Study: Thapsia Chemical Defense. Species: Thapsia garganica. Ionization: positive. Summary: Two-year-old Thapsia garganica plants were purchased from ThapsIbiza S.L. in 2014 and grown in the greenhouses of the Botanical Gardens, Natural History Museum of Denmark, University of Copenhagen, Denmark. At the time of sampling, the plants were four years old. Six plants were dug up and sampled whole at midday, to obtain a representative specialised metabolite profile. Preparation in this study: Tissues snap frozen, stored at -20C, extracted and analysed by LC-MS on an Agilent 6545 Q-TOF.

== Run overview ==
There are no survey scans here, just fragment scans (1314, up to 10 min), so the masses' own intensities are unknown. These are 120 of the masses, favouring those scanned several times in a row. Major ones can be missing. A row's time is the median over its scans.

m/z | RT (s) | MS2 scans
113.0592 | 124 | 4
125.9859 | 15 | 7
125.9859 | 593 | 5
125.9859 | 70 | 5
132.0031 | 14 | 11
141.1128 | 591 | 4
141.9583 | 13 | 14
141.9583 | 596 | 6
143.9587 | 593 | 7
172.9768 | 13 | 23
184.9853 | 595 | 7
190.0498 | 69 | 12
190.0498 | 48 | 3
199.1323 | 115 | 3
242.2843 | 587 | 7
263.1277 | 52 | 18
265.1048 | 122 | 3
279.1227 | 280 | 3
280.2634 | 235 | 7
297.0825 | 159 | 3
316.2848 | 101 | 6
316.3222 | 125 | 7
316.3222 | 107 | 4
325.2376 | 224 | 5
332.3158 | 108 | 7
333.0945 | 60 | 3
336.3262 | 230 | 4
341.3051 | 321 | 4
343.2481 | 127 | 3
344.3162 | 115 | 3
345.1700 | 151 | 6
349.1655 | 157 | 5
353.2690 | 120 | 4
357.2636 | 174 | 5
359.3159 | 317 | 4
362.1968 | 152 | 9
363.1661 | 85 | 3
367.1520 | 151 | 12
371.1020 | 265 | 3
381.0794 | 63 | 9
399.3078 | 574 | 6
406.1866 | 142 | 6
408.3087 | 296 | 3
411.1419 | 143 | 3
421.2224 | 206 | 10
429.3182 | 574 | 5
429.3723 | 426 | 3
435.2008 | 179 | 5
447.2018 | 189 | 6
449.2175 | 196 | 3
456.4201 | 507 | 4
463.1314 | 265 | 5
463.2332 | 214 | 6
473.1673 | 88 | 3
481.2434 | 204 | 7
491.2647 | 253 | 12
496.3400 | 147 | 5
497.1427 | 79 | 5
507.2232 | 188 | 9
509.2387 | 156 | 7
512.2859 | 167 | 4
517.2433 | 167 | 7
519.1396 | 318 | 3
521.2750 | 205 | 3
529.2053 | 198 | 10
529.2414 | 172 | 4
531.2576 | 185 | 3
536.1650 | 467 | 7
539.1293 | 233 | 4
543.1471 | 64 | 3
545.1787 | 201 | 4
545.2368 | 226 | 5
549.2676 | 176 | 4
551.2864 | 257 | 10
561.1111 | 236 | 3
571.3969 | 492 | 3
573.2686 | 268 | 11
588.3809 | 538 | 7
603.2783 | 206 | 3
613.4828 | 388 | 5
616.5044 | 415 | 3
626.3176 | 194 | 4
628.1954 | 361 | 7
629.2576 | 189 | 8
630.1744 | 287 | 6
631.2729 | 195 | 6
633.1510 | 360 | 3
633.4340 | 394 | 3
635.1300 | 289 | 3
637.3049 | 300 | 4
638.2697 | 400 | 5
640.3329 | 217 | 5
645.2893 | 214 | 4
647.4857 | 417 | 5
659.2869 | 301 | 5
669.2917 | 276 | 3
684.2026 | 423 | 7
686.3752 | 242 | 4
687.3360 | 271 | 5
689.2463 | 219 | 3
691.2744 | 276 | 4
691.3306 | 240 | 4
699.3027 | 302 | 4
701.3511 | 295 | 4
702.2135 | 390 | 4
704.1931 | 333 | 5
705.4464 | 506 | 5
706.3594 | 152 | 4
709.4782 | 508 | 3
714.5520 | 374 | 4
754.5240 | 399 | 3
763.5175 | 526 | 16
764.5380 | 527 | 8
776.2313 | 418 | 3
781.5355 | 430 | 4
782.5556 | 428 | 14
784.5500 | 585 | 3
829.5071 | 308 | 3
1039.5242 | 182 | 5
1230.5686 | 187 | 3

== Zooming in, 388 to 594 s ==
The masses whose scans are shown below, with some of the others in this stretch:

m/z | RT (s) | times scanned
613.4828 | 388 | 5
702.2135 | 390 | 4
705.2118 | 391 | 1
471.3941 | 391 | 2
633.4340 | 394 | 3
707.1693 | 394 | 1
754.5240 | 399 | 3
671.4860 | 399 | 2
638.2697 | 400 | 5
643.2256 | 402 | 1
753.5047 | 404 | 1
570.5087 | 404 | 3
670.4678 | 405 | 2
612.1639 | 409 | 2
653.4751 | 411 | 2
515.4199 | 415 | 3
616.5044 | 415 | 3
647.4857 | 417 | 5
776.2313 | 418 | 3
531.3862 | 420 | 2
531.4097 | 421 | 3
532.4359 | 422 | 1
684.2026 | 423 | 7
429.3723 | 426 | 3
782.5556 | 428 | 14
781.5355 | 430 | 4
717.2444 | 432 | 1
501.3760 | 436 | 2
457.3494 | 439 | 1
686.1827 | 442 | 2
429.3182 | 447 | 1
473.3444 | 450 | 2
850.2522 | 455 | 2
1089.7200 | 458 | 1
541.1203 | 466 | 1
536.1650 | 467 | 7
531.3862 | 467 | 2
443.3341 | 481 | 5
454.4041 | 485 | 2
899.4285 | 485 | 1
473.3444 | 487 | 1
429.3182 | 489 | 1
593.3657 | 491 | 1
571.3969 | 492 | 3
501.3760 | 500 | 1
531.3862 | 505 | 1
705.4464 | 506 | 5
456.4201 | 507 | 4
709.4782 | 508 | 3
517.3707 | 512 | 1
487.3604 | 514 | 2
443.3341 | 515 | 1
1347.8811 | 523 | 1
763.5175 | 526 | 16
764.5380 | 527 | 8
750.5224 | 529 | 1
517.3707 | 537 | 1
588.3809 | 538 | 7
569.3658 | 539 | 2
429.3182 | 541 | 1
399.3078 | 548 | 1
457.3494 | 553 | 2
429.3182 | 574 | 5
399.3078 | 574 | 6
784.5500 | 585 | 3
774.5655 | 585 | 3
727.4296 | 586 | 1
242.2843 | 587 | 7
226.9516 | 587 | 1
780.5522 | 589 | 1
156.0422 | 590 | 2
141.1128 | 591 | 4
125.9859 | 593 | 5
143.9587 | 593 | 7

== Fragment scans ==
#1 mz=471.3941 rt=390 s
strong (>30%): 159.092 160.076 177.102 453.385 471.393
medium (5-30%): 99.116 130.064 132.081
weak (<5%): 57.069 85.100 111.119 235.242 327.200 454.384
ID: [M+H]+ of C30H50N2O2. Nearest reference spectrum N-arachinoyl-5-hydroxytryptamide, CCCCCCCCCCCCCCCCCCCC(=O)NCCc1c[nH]c2ccc(O)cc12; the fit is partial, so an isomer is as likely. Chain, branch and double-bond positions are not determined.
Peak assignments: 57.069 C4H9+; 85.100 C6H13+; 130.064 C9H8N+; 132.081 C9H10N+; 159.092 C10H11N2+; 160.076 C10H10NO+; 177.102 C10H13N2O+; 453.385 C30H49N2O+ (H2O lost); 471.393 C30H51N2O2+ precursor

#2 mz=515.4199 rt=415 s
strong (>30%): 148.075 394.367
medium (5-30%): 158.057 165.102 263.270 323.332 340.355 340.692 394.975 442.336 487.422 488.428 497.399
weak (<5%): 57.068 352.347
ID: Likely formula C32H54N2O3 ([M+H]+, ion C32H55N2O3+).
Peak assignments: 148.075 C9H10NO+; 165.102 C9H13N2O+; 323.332 C22H43O+ (C10H12N2O2 lost); 340.355 C22H46NO+ (C10H9NO2 lost); 394.367 C25H48NO2+ (C7H7NO lost); 487.422 C31H55N2O2+ (CO lost)

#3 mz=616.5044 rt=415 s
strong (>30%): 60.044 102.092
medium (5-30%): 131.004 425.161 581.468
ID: By mass alone: 102.092 C5H12NO+, 60.044 C2H6NO+. Tentative formulas, best first: C35H71NO5P+, score 0.22.

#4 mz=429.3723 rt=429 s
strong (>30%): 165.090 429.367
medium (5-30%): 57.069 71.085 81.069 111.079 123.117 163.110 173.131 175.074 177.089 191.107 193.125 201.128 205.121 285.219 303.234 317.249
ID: Composition C29H49O2+; not identified further.
Peak assignments: 57.069 C4H9+; 71.085 C5H11+; 81.069 C6H9+; 123.117 C9H15+; 163.110 C11H15O+; 165.090 C10H13O2+; 173.131 C13H17+; 175.074 C11H11O2+; 191.107 C12H15O2+; 201.128 C14H17O+; 205.121 C13H17O2+; 285.219 C20H29O+ (C9H20O lost); 317.249 C21H33O2+ (C8H16 lost); 429.367 C29H49O2+ precursor

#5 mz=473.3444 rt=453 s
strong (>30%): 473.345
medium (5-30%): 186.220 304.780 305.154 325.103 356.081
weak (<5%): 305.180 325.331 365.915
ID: Tentative composition C24H50NaO7+.

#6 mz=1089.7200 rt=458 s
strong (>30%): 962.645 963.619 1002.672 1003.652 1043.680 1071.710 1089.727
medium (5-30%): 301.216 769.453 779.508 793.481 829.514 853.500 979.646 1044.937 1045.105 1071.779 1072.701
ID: Precursor loses H2O to 1071.710, C2H6O to 1043.680.

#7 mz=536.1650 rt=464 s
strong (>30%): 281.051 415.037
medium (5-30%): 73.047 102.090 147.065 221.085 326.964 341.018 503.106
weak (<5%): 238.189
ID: Reads as siloxane background ion.

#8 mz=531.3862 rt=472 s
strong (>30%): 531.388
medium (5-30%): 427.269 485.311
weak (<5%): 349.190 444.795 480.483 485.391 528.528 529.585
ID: Composition C27H56NaO8+; not identified further. This ion alone may not settle the call.

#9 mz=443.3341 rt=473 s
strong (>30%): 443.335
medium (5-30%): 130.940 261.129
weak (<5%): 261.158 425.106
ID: Tentative composition C23H48NaO6+.
Structure candidates for C23H48O6 [M+Na]+, most likely first: 2-[2-[2-[2-(2-tridecoxyethoxy)ethoxy]ethoxy]ethoxy]ethanol, CCCCCCCCCCCCCOCCOCCOCCOCCOCCO (0.26); CC(C)CCCCCCCCCCOCCOCCOCCOCCOCCO (0.04); not listed (0.70)
Peak assignments: 261.129 C10H22NaO6+ (C13H26 lost); 443.335 C23H48NaO6+ precursor

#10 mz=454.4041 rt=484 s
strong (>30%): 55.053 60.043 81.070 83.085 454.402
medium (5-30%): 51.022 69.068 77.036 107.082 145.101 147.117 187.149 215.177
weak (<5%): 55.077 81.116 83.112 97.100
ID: Tentative composition C31H52NO+. This scan alone may not settle the call.
Peak assignments: 55.053 C4H7+; 81.070 C6H9+; 83.085 C6H11+; 97.100 C7H13+; 145.101 C11H13+; 147.117 C11H15+; 454.402 C31H52NO+ precursor

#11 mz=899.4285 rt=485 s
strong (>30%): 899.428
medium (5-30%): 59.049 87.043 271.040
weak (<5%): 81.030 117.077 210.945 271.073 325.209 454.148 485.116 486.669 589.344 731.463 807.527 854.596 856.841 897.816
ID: By mass alone: 87.043 C4H7O2+, 59.049 C3H7O+.

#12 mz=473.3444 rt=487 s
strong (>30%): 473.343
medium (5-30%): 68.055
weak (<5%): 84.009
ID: Tentative composition C24H50NaO7+. This scan alone may not settle the call.

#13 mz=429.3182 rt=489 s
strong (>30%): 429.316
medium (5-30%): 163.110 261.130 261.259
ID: Tentative composition C22H46NaO6+.
Peak assignments: 261.130 C10H22NaO6+ (C12H24 lost); 429.316 C22H46NaO6+ precursor

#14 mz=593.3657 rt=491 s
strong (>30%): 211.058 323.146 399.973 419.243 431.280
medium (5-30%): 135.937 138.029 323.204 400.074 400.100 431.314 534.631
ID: Precursor loses C6H10O5 to 431.314. By mass alone: 138.029 C5H4N3O2+.

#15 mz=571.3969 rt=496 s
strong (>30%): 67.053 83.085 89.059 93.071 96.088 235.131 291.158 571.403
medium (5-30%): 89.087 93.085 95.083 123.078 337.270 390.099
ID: By mass alone: 89.059 C4H9O2+, 83.085 C6H11+. Commonly read as 89.059 (polyethylene glycol unit), though other structures fit. Tentative formulas, best first: C33H56NaO6+, score 0.22.

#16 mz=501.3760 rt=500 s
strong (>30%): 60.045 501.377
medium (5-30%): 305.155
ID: Tentative composition C26H54NaO7+. This scan alone may not settle the call.

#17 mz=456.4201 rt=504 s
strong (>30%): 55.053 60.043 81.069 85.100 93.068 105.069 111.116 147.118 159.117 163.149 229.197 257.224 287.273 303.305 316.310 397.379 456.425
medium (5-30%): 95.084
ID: Tentative composition C31H54NO+.
Peak assignments: 60.043 C2H6NO+; 81.069 C6H9+; 85.100 C6H13+; 105.069 C8H9+; 111.116 C8H15+; 159.117 C12H15+; 163.149 C12H19+; 257.224 C19H29+ (C12H25NO lost); 287.273 C21H35+ (C10H19NO lost); 303.305 C22H39+ (C9H15NO lost); 316.310 C23H40+•

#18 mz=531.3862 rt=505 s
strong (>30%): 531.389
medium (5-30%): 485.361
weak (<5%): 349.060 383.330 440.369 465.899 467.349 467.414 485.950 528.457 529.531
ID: Composition C27H56NaO8+; not identified further. This ion alone may not settle the call.

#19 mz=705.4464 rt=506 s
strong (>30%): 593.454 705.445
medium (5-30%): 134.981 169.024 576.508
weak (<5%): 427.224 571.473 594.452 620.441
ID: Tentative composition C38H67NaO8P+.

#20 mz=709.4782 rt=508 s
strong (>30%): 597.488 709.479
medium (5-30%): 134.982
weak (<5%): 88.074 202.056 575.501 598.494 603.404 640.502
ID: Composition C38H71NaO8P+; not identified further.

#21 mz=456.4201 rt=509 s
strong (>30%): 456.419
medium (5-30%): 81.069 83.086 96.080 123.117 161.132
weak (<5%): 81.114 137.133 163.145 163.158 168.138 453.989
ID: Tentative composition C31H54NO+.
Structure candidates for C31H53NO [M+H]+, most likely first: CC(=O)NC1CCC(C)(C)C2CCC3(C)C(CCC4C5C(CCC5C(C)C)CCC43C)C12C (0.20); CC(=O)NC1CCC2(C)C(CCC3(C)C2CCC2C4C(CCC4C(C)C)CCC23C)C1(C)C (0.08); C=CC(=O)N(C)C1CCC2(C)C(CCC3C2CCC2(C)C(C(C)CCCC(C)C)CCC32)C1 (0.07); CC(C)C1CCC2(C)CCC3(C)C(CCC4C5(C)C(C(N)=O)CCC(C)(C)C5CCC43C)C12 (0.03); not listed (0.62)
Peak assignments: 81.069 C6H9+; 83.086 C6H11+; 96.080 C6H10N+; 123.117 C9H15+; 137.133 C10H17+; 161.132 C12H17+; 168.138 C10H18NO+; 456.419 C31H54NO+ precursor

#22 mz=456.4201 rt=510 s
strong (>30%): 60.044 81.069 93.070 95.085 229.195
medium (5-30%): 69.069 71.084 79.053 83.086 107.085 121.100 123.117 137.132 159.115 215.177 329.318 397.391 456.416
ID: Tentative composition C31H54NO+.
Structure candidates for C31H53NO [M+H]+, most likely first: C=CC(=O)N(C)C1CCC2(C)C(CCC3C2CCC2(C)C(C(C)CCCC(C)C)CCC32)C1 (0.08); CC(C)CCCC(C)C1CCC2C3CCC4CC(=O)C(=CCN(C)C)CC4(C)C3CCC12C (0.04); not listed (0.88)
Peak assignments: 60.044 C2H6NO+; 69.069 C5H9+; 79.053 C6H7+; 81.069 C6H9+; 83.086 C6H11+; 93.070 C7H9+; 95.085 C7H11+; 107.085 C8H11+; 121.100 C9H13+; 123.117 C9H15+; 137.132 C10H17+; 229.195 C17H25+; 329.318 C24H41+ (C7H13NO lost); 456.416 C31H54NO+ precursor

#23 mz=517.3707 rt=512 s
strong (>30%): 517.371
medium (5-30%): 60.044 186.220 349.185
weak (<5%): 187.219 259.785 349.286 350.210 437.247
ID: Tentative composition C26H54NaO8+. This scan alone may not settle the call.

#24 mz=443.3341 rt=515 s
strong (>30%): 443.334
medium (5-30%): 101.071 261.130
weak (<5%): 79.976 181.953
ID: Tentative composition C23H48NaO6+. This scan alone may not settle the call.

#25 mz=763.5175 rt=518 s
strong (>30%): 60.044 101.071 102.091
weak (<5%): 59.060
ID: By mass alone: 101.071 C4H9N2O+, 60.044 C2H6NO+.

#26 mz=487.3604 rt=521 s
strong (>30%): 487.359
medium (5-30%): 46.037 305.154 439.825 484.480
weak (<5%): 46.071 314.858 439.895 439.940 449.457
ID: Tentative composition C25H52NaO7+. This scan alone may not settle the call.

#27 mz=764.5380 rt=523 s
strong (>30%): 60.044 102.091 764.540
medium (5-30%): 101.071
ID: By mass alone: 101.071 C4H9N2O+, 60.044 C2H6NO+.

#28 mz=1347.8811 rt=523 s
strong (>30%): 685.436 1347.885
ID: Composition C84H126NaO8P2+; not identified further. This ion alone may not settle the call.

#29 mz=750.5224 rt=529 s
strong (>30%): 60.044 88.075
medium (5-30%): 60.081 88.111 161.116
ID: By mass alone: 88.075 C4H10NO+, 60.081 C3H10N+, 60.044 C2H6NO+.

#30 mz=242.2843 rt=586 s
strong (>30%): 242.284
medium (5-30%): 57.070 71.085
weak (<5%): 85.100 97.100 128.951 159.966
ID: Composition C16H36N+; not identified further. Likely class: Organonitrogen compounds.
Peak assignments: 57.070 C4H9+ (C12H27N lost); 71.085 C5H11+ (C11H25N lost); 85.100 C6H13+ (C10H23N lost); 97.100 C7H13+; 242.284 C16H36N+ precursor

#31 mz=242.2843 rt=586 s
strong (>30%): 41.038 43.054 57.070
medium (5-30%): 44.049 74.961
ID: Composition C16H36N+; not identified further. Likely class: Organonitrogen compounds.
Peak assignments: 41.038 C3H5+; 43.054 C3H7+ (C13H29N lost); 44.049 C2H6N+ (C14H30 lost); 57.070 C4H9+ (C12H27N lost)

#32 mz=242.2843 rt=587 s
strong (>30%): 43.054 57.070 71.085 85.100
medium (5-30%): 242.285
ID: Composition C16H36N+; not identified further.
Peak assignments: 43.054 C3H7+ (C13H29N lost); 57.070 C4H9+ (C12H27N lost); 71.085 C5H11+ (C11H25N lost); 85.100 C6H13+ (C10H23N lost); 242.285 C16H36N+ precursor

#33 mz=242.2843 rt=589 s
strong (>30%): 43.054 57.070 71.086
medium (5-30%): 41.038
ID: Composition C16H36N+; not identified further. Likely class: Organonitrogen compounds.
Peak assignments: 41.038 C3H5+; 43.054 C3H7+ (C13H29N lost); 57.070 C4H9+ (C12H27N lost); 71.086 C5H11+ (C11H25N lost)

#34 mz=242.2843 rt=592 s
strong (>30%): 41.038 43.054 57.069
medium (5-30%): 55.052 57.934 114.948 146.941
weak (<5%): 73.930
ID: Composition C16H36N+; not identified further.
Peak assignments: 41.038 C3H5+; 43.054 C3H7+ (C13H29N lost); 57.069 C4H9+ (C12H27N lost)

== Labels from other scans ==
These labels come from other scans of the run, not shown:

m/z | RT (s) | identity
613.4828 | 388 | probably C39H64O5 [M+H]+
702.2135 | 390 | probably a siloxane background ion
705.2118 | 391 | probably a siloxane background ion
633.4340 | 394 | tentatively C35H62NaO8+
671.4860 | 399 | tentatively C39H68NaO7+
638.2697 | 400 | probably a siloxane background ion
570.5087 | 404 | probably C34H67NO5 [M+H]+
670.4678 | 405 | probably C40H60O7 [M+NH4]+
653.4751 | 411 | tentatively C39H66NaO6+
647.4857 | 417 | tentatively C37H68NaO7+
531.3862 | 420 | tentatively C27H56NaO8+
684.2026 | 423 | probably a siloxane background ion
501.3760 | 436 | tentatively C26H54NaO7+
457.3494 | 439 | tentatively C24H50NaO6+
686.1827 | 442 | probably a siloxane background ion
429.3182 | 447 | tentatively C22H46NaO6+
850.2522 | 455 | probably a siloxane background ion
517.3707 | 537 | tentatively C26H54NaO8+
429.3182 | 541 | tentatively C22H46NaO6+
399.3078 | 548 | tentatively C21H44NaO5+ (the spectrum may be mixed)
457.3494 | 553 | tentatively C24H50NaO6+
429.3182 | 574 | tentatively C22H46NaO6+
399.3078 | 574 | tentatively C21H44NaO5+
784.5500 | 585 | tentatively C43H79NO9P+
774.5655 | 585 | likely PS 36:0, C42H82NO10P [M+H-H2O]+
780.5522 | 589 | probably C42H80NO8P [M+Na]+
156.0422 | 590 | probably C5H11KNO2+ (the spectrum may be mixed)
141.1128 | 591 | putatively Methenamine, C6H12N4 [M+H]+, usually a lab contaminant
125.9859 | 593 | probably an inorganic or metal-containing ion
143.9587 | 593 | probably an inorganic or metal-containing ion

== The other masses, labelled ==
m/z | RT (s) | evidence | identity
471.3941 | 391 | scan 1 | tentatively N-arachinoyl-5-hydroxytryptamide or an isomer, C30H50N2O2 [M+H]+
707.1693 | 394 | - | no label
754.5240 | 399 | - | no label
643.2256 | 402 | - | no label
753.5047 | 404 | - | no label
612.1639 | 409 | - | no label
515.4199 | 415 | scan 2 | probably C32H54N2O3 [M+H]+
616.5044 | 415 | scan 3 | no label
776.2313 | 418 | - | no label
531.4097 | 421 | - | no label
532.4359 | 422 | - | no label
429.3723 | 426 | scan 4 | C29H49O2+
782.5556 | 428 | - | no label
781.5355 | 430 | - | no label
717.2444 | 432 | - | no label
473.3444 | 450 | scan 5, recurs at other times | tentatively C24H50NaO7+ (perhaps background, or a peak's tail)
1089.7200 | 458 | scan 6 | no label
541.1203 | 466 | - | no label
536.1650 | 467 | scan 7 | probably a siloxane background ion
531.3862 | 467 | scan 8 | probably C27H56NaO8+
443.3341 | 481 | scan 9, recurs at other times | tentatively C23H48NaO6+ (perhaps background, or a peak's tail)
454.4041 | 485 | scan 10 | tentatively C31H52NO+
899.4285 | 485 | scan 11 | no label
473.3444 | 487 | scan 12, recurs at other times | tentatively C24H50NaO7+ (perhaps background, or a peak's tail)
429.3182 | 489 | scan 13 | tentatively C22H46NaO6+
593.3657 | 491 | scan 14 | no label
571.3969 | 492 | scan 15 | no label
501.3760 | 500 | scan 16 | tentatively C26H54NaO7+
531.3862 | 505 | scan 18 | probably C27H56NaO8+
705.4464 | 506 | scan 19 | tentatively C38H67NaO8P+
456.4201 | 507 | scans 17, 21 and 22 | tentatively C31H54NO+
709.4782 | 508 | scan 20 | probably C38H71NaO8P+
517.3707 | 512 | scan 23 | tentatively C26H54NaO8+
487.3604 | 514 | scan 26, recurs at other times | tentatively C25H52NaO7+ (perhaps background, or a peak's tail)
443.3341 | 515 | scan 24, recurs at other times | tentatively C23H48NaO6+ (perhaps background, or a peak's tail)
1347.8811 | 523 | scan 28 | probably C84H126NaO8P2+
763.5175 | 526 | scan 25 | no label
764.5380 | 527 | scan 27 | no label
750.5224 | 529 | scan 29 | no label
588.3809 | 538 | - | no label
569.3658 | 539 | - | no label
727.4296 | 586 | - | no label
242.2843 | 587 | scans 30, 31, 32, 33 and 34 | C16H36N+
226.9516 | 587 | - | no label